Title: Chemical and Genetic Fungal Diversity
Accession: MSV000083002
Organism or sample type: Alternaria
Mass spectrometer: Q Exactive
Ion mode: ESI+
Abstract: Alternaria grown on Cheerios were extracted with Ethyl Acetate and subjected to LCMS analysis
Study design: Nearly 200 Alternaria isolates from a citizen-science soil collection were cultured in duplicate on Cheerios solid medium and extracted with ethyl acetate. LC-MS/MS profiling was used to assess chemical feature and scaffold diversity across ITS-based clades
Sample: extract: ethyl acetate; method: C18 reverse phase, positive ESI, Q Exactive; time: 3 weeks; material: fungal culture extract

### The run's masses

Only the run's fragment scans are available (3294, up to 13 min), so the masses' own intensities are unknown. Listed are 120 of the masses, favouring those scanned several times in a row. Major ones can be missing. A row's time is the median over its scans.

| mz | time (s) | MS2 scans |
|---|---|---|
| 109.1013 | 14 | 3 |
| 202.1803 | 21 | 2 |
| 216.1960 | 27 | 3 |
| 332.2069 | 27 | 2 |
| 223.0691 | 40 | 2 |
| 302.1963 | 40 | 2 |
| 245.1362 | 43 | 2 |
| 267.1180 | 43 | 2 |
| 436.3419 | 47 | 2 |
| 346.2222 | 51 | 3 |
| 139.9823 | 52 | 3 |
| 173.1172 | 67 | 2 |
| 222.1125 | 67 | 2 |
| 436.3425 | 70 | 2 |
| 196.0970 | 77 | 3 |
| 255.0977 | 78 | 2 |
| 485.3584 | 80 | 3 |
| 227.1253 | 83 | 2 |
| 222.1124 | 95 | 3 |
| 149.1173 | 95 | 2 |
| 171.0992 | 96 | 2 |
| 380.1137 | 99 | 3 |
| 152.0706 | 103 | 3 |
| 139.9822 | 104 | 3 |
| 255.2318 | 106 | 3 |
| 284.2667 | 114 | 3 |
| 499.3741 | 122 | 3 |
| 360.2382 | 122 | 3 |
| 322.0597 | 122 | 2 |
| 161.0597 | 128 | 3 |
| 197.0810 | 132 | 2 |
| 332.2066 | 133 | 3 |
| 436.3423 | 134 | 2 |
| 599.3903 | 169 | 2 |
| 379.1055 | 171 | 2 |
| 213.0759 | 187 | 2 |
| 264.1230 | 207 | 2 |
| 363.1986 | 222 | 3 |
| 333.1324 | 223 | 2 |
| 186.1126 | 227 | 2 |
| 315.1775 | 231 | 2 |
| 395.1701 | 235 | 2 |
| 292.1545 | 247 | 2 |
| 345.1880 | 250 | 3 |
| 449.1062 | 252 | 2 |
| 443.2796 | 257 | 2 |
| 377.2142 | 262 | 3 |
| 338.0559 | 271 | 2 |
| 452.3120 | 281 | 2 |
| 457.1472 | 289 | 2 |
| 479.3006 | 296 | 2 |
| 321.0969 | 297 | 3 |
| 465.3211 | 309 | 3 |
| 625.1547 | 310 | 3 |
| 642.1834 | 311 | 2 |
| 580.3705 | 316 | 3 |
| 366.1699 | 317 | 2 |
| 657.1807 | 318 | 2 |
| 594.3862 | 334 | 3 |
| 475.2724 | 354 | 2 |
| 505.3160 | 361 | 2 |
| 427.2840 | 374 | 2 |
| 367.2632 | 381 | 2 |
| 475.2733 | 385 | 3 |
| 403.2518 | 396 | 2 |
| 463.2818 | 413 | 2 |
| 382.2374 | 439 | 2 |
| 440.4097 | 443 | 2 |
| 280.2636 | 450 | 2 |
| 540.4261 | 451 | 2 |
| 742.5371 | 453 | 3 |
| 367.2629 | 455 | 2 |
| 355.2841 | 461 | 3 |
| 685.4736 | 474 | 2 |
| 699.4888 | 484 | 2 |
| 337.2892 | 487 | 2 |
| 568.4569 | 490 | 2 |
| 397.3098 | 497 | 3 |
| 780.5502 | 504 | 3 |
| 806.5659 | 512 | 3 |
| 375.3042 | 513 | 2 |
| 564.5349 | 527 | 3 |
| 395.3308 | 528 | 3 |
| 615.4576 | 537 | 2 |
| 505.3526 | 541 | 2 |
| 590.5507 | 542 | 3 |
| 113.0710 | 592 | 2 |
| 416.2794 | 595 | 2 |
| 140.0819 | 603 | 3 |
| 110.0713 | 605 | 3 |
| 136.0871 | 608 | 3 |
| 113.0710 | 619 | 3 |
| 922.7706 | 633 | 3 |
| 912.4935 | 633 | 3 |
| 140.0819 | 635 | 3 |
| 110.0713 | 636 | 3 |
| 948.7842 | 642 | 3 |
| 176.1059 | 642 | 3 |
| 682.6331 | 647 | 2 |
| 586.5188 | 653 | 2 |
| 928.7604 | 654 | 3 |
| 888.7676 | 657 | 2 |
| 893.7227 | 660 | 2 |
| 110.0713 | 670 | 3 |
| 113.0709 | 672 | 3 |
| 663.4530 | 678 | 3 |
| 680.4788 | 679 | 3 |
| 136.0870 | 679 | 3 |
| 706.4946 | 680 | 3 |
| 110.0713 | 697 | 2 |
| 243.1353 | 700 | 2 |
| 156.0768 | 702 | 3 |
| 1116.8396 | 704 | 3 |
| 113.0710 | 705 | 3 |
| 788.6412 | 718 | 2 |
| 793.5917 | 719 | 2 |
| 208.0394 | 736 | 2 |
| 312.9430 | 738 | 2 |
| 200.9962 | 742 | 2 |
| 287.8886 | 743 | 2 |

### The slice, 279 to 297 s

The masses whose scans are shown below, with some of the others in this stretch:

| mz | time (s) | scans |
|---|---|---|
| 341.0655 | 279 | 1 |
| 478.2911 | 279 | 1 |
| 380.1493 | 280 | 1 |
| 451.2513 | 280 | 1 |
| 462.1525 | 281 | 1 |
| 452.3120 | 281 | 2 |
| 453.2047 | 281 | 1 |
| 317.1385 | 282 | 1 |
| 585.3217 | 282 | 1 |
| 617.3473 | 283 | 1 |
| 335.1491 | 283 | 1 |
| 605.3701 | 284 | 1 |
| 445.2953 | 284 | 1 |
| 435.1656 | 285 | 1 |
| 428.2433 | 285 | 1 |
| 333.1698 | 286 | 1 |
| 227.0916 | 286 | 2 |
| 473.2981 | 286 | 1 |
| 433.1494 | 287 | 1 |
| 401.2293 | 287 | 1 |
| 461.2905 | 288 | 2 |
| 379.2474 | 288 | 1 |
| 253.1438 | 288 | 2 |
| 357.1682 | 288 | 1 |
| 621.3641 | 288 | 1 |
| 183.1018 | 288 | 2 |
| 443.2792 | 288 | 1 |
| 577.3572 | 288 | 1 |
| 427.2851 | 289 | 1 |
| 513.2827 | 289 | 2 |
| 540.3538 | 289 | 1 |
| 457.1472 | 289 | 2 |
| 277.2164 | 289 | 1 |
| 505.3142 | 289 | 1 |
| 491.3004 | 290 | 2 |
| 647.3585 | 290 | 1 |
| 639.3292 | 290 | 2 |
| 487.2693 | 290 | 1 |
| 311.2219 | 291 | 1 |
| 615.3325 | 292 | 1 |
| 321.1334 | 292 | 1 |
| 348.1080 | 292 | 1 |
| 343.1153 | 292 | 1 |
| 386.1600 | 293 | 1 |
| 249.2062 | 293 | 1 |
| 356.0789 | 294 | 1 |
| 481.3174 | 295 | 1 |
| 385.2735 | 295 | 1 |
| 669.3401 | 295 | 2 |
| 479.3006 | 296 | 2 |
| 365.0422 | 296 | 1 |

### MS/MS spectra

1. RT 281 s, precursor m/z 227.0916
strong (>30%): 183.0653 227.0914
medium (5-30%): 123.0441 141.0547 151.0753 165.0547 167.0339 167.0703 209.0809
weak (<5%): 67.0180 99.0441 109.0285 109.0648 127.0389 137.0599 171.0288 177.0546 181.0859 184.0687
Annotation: Peaks explained: 183.0653 C9H11O4+, 151.0753 C9H11O2+. Ion formula C11H15O5+; adduct and structure open. (p = 1.00)

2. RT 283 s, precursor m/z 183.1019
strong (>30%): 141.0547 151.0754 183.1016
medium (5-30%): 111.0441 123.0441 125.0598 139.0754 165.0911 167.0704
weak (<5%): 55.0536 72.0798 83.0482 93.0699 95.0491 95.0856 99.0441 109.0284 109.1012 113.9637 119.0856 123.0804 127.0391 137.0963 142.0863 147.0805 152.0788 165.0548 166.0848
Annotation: Assigned ions: 151.0754 C9H11O2+, 141.0547 C7H9O3+. C10H15O3+; most likely C10H14O3 as [M+H]+. No structure assigned. (p = 0.96)

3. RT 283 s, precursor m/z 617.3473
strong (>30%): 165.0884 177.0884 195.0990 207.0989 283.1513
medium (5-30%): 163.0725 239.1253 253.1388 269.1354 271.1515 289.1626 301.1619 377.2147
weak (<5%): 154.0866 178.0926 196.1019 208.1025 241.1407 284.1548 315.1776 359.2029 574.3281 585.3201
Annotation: Fragments: 207.0989 C8H11N6O+, 195.0990 C7H11N6O+. Best ion formula, uncertain: C23H45N12O8+. (p = 0.60).
Chance of each structure for C23H44N12O8 [M+H]+: 0.21 COCN(COC)c1nc(NCNc2nc(N(COC)COC)nc(N(COC)COC)n2)nc(N(COC)COC)n1; 0.79 not listed

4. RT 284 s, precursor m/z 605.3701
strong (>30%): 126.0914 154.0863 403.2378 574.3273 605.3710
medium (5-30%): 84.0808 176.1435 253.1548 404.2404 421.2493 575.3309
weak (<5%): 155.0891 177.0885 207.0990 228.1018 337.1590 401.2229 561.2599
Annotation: Best ion formula, uncertain: C34H53O9+. This scan alone may not settle the call. Much of the strong signal is not assigned to this ion.

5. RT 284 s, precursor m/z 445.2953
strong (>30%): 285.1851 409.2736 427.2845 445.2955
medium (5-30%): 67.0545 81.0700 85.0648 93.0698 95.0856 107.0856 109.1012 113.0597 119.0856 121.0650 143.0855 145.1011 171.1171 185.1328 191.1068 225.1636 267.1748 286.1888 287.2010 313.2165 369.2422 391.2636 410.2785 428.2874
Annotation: Fragment formulas: 427.2845 C27H39O4+, 409.2736 C27H37O3+, 285.1851 C19H25O2+, 267.1748 C19H23O+, 191.1068 C12H15O2+, 85.0648 C5H9O+. Ion formula C27H41O5+; adduct and structure open. (p = 1.00) Likely class: Steroids and steroid derivatives.

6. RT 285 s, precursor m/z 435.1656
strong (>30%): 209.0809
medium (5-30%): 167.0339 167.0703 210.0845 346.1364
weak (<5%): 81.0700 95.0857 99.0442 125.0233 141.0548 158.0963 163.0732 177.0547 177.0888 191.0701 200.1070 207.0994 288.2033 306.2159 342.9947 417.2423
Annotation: Best ion formula, uncertain: C22H27O9+. This ion alone may not settle the call. (p = 0.79)

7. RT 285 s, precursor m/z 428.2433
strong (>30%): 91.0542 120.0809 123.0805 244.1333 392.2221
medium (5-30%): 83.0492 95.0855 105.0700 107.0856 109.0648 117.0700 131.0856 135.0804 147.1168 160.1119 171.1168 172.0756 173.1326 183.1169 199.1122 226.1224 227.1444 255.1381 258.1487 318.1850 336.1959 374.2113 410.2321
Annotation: Peaks explained: 392.2221 C25H30NO3+, 244.1333 C15H18NO2+, 123.0805 C8H11O+, 120.0809 C8H10N+. Ion formula C25H34NO5+; adduct and structure open. (p = 1.00)

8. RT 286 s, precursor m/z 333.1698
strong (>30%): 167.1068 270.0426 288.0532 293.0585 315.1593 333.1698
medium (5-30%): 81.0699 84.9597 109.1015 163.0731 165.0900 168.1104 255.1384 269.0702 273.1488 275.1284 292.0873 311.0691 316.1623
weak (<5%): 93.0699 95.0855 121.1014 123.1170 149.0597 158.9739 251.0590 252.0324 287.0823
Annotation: Fragment formulas: 315.1593 C19H23O4+, 273.1488 C17H21O3+, 167.1068 C10H15O2+. C19H25O5+; most likely C19H24O5 as [M+H]+. No structure assigned. (p = 0.80).
Chance of each structure for C19H24O5 [M+H]+: 0.14 COc1cc(O)cc2c1C(=O)OC(C)CCCC(=O)CCCC=C2; 0.06 Greensporone C, COc1cc(O)cc2c1C(=O)OC(C)CCCCCC=CC(=O)C2; 0.80 not listed

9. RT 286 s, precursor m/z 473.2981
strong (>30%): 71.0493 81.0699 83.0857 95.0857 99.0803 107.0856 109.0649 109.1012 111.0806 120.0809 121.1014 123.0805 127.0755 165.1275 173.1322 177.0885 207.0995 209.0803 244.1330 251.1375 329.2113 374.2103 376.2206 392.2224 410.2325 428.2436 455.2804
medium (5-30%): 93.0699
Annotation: Small ions: 165.1275 C11H17O+, 123.0805 C8H11O+, 111.0806 C7H11O+, 107.0856 C8H11+, 81.0699 C6H9+.

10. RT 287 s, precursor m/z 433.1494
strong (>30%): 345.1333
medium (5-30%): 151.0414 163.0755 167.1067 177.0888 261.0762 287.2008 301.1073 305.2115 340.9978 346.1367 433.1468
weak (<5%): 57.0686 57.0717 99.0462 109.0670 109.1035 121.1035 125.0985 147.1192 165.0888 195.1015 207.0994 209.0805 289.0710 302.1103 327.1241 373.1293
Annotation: Fragment formulas: 345.1333 C19H21O6+, 301.1073 C17H17O5+, 167.1067 C10H15O2+, 163.0755 C10H11O2+. Best ion formula, uncertain: C22H25O9+. (p = 0.85)

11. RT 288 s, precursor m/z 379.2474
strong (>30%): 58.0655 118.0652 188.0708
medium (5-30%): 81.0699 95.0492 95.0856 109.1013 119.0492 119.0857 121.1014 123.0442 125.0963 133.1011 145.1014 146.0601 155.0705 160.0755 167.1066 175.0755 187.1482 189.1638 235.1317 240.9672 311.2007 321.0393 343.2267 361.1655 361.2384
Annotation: Peaks explained: 361.2384 C22H33O4+, 343.2267 C22H31O3+, 189.1638 C14H21+, 175.0755 C11H11O2+, 123.0442 C7H7O2+, 95.0492 C6H7O+. C22H35O5+; most likely C22H34O5 as [M+H]+. No structure assigned. Much of the strong signal is not assigned to this ion.

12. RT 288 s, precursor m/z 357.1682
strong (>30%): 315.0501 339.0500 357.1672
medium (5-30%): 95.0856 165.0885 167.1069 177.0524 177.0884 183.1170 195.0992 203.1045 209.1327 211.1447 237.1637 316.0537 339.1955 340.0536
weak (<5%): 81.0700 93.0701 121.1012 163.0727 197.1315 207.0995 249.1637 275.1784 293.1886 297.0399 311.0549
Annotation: Peaks explained: 203.1045 C11H16NaO2+, 177.0524 C8H10NaO3+. C19H26NaO5+; most likely C19H26O5 as [M+Na]+. No structure assigned. Much of the strong signal is not assigned to this ion.

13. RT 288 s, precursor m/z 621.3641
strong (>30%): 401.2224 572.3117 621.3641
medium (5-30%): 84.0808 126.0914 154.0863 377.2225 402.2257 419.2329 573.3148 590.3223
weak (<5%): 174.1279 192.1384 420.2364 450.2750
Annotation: Candidate ion formulas, none certain: C35H49N4O6+, score 0.11. Small ions: 154.0863 C8H12NO2+, 126.0914 C7H12NO+, 84.0808 C5H10N+.

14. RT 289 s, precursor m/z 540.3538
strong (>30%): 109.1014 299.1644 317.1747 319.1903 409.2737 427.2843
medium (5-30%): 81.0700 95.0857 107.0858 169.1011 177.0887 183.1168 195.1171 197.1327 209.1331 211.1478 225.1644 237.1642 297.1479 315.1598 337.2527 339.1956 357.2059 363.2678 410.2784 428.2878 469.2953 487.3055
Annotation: Peaks explained: 427.2843 C27H39O4+, 409.2737 C27H37O3+, 319.1903 C19H27O4+, 109.1014 C8H13+. C29H50NO8+; most likely C29H46O8 as [M+NH4]+. No structure assigned. (p = 0.98) Likely class: Steroids and steroid derivatives.

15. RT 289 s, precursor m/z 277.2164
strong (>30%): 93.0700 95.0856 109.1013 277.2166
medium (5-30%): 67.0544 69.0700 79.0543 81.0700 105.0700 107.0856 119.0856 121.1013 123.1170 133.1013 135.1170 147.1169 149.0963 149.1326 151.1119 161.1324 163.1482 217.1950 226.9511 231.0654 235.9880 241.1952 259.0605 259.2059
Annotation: Fragments: 135.1170 C10H15+, 121.1013 C9H13+, 109.1013 C8H13+, 107.0856 C8H11+, 95.0856 C7H11+, 93.0700 C7H9+. Ion formula C18H29O2+; adduct and structure open. (p = 1.00) Likely class: Fatty Acyls.

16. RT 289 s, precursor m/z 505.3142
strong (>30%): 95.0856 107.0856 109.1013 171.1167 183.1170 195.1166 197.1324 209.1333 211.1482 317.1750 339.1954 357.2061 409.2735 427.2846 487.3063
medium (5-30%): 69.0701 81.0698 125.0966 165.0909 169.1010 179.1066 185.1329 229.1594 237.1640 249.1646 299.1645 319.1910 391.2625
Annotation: Best ion formula, uncertain: C29H45O7+. This scan alone may not settle the call. (p = 0.64)

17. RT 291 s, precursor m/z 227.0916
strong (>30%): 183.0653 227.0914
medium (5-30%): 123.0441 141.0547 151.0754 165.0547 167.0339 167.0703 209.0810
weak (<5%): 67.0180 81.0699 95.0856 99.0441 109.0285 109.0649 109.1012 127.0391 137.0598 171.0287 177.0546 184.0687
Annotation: Peaks explained: 209.0810 C11H13O4+, 183.0653 C9H11O4+, 151.0754 C9H11O2+. C11H15O5+; most likely C11H14O5 as [M+H]+. No structure assigned. (p = 0.99).
Chance of each structure for C11H14O5 [M+H]+: 0.21 pyrenocine B, COc1cc(=O)oc(C)c1C(=O)CC(C)O; 0.09 Isochlamydosporol, COc1cc(=O)oc2c1C(O)OC(C)C2C; 0.70 not listed

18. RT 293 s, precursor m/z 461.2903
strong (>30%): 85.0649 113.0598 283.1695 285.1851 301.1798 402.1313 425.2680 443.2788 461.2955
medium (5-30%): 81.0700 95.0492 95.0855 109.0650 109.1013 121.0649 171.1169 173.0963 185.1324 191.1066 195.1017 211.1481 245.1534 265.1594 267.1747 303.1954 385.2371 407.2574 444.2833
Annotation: Ion formula C27H41O6+; adduct and structure open. This scan alone may not settle the call. (p = 0.97)

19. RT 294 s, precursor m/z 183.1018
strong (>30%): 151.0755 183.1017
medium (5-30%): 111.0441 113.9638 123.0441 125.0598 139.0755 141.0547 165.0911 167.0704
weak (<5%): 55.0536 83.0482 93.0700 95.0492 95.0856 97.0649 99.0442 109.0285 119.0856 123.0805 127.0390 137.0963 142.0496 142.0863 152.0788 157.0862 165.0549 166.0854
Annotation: Fragment formulas: 165.0911 C10H13O2+, 151.0755 C9H11O2+, 139.0755 C8H11O2+. Ion formula C10H15O3+; adduct and structure open. (p = 1.00)

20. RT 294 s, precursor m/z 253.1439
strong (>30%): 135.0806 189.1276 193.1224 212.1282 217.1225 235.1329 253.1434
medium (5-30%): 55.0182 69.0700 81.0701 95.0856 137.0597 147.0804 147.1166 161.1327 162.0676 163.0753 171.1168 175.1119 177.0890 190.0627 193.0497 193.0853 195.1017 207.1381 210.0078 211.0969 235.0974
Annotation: Fragments: 235.1329 C14H19O3+, 217.1225 C14H17O2+, 193.1224 C12H17O2+, 189.1276 C13H17O+. Ion formula C14H21O4+; adduct and structure open. (p = 1.00)

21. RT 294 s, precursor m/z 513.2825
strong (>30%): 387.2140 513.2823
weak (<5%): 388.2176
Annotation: Best ion formula, uncertain: C28H42NaO7+. (p = 0.83)

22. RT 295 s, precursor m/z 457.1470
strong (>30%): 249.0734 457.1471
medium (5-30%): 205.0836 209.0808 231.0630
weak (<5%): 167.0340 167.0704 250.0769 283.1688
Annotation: Peaks explained: 249.0734 C11H14NaO5+, 209.0808 C11H13O4+, 205.0836 C10H14NaO3+. Tentatively Inflatin D, COc1cc(=O)oc2c1C(OC1OC(C)C(C)c3oc(=O)cc(OC)c31)OC(C)C2C (C22H26O9, [M+Na]+). (p = 0.67).
Chance of each structure for C22H26O9 [M+Na]+: 0.67 Inflatin D, COc1cc(=O)oc2c1C(OC1OC(C)C(C)c3oc(=O)cc(OC)c31)OC(C)C2C; 0.33 not listed

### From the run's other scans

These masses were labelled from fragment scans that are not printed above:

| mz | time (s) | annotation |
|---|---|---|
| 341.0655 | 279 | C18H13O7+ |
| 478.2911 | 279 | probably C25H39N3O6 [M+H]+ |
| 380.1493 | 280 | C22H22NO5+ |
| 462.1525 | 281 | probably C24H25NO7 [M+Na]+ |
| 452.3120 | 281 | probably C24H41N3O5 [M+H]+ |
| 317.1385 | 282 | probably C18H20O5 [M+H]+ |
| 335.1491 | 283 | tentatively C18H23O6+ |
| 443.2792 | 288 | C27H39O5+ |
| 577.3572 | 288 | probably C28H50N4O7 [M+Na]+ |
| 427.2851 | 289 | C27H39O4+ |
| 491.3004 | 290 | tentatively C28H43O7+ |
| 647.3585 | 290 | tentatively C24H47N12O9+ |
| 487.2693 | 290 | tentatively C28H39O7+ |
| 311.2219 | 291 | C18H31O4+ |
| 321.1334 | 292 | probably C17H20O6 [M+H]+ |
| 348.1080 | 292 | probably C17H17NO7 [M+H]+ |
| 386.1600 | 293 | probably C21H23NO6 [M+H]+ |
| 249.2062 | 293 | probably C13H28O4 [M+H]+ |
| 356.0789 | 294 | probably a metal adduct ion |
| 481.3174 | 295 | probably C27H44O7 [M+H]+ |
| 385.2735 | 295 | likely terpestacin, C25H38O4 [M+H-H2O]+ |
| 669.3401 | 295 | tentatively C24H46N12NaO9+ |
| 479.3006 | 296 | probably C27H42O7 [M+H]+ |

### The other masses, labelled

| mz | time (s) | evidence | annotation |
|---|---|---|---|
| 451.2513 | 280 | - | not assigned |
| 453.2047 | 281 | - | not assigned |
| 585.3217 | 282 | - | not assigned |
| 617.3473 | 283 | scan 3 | tentatively C23H45N12O8+ |
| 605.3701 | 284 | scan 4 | tentatively C34H53O9+ (the spectrum may be mixed) |
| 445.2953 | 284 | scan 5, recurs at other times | C27H41O5+ (perhaps background, or a peak's tail) |
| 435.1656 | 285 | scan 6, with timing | probably [M+H]+ of the molecule that gives 457.1472 (tentatively Inflatin D) |
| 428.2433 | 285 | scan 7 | C25H34NO5+ |
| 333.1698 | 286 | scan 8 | probably C19H24O5 [M+H]+ |
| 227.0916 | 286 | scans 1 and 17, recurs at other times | probably C11H14O5 [M+H]+ (perhaps background, or a peak's tail) |
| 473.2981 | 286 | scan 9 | not assigned |
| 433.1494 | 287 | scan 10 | tentatively C22H25O9+ |
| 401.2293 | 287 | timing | probably [M+Na]+ of the molecule that gives 379.2474 (C22H34O5) |
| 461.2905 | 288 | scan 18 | probably C27H41O6+ |
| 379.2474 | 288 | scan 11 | probably C22H34O5 [M+H]+ (the spectrum may be mixed) |
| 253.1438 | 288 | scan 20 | C14H21O4+ |
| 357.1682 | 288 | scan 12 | probably C19H26O5 [M+Na]+ (the spectrum may be mixed) |
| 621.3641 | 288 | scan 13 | not assigned |
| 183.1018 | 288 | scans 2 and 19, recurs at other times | probably C10H14O3 [M+H]+ (perhaps background, or a peak's tail) |
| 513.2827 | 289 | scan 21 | tentatively C28H42NaO7+ |
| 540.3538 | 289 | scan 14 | probably C29H46O8 [M+NH4]+ |
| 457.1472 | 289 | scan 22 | tentatively Inflatin D, C22H26O9 [M+Na]+ |
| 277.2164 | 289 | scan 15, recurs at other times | C18H29O2+ (perhaps background, or a peak's tail) |
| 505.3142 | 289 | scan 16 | tentatively C29H45O7+ |
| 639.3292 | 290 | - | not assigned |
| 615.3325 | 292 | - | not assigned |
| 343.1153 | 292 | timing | probably [M+Na]+ of the molecule that gives 321.1334 (C17H20O6) |
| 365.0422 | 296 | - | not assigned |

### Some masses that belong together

- At 288 s, 2 masses probably come from one molecule, C22H34O5: 379.2474 [M+H]+ and 401.2293 [M+Na]+.
- At 289 s, 2 masses probably come from one molecule, tentatively Inflatin D (C22H26O9): 457.1472 [M+Na]+ and 435.1656 [M+H]+.
- At 292 s, 2 masses probably come from one molecule, C17H20O6: 321.1334 [M+H]+ and 343.1153 [M+Na]+.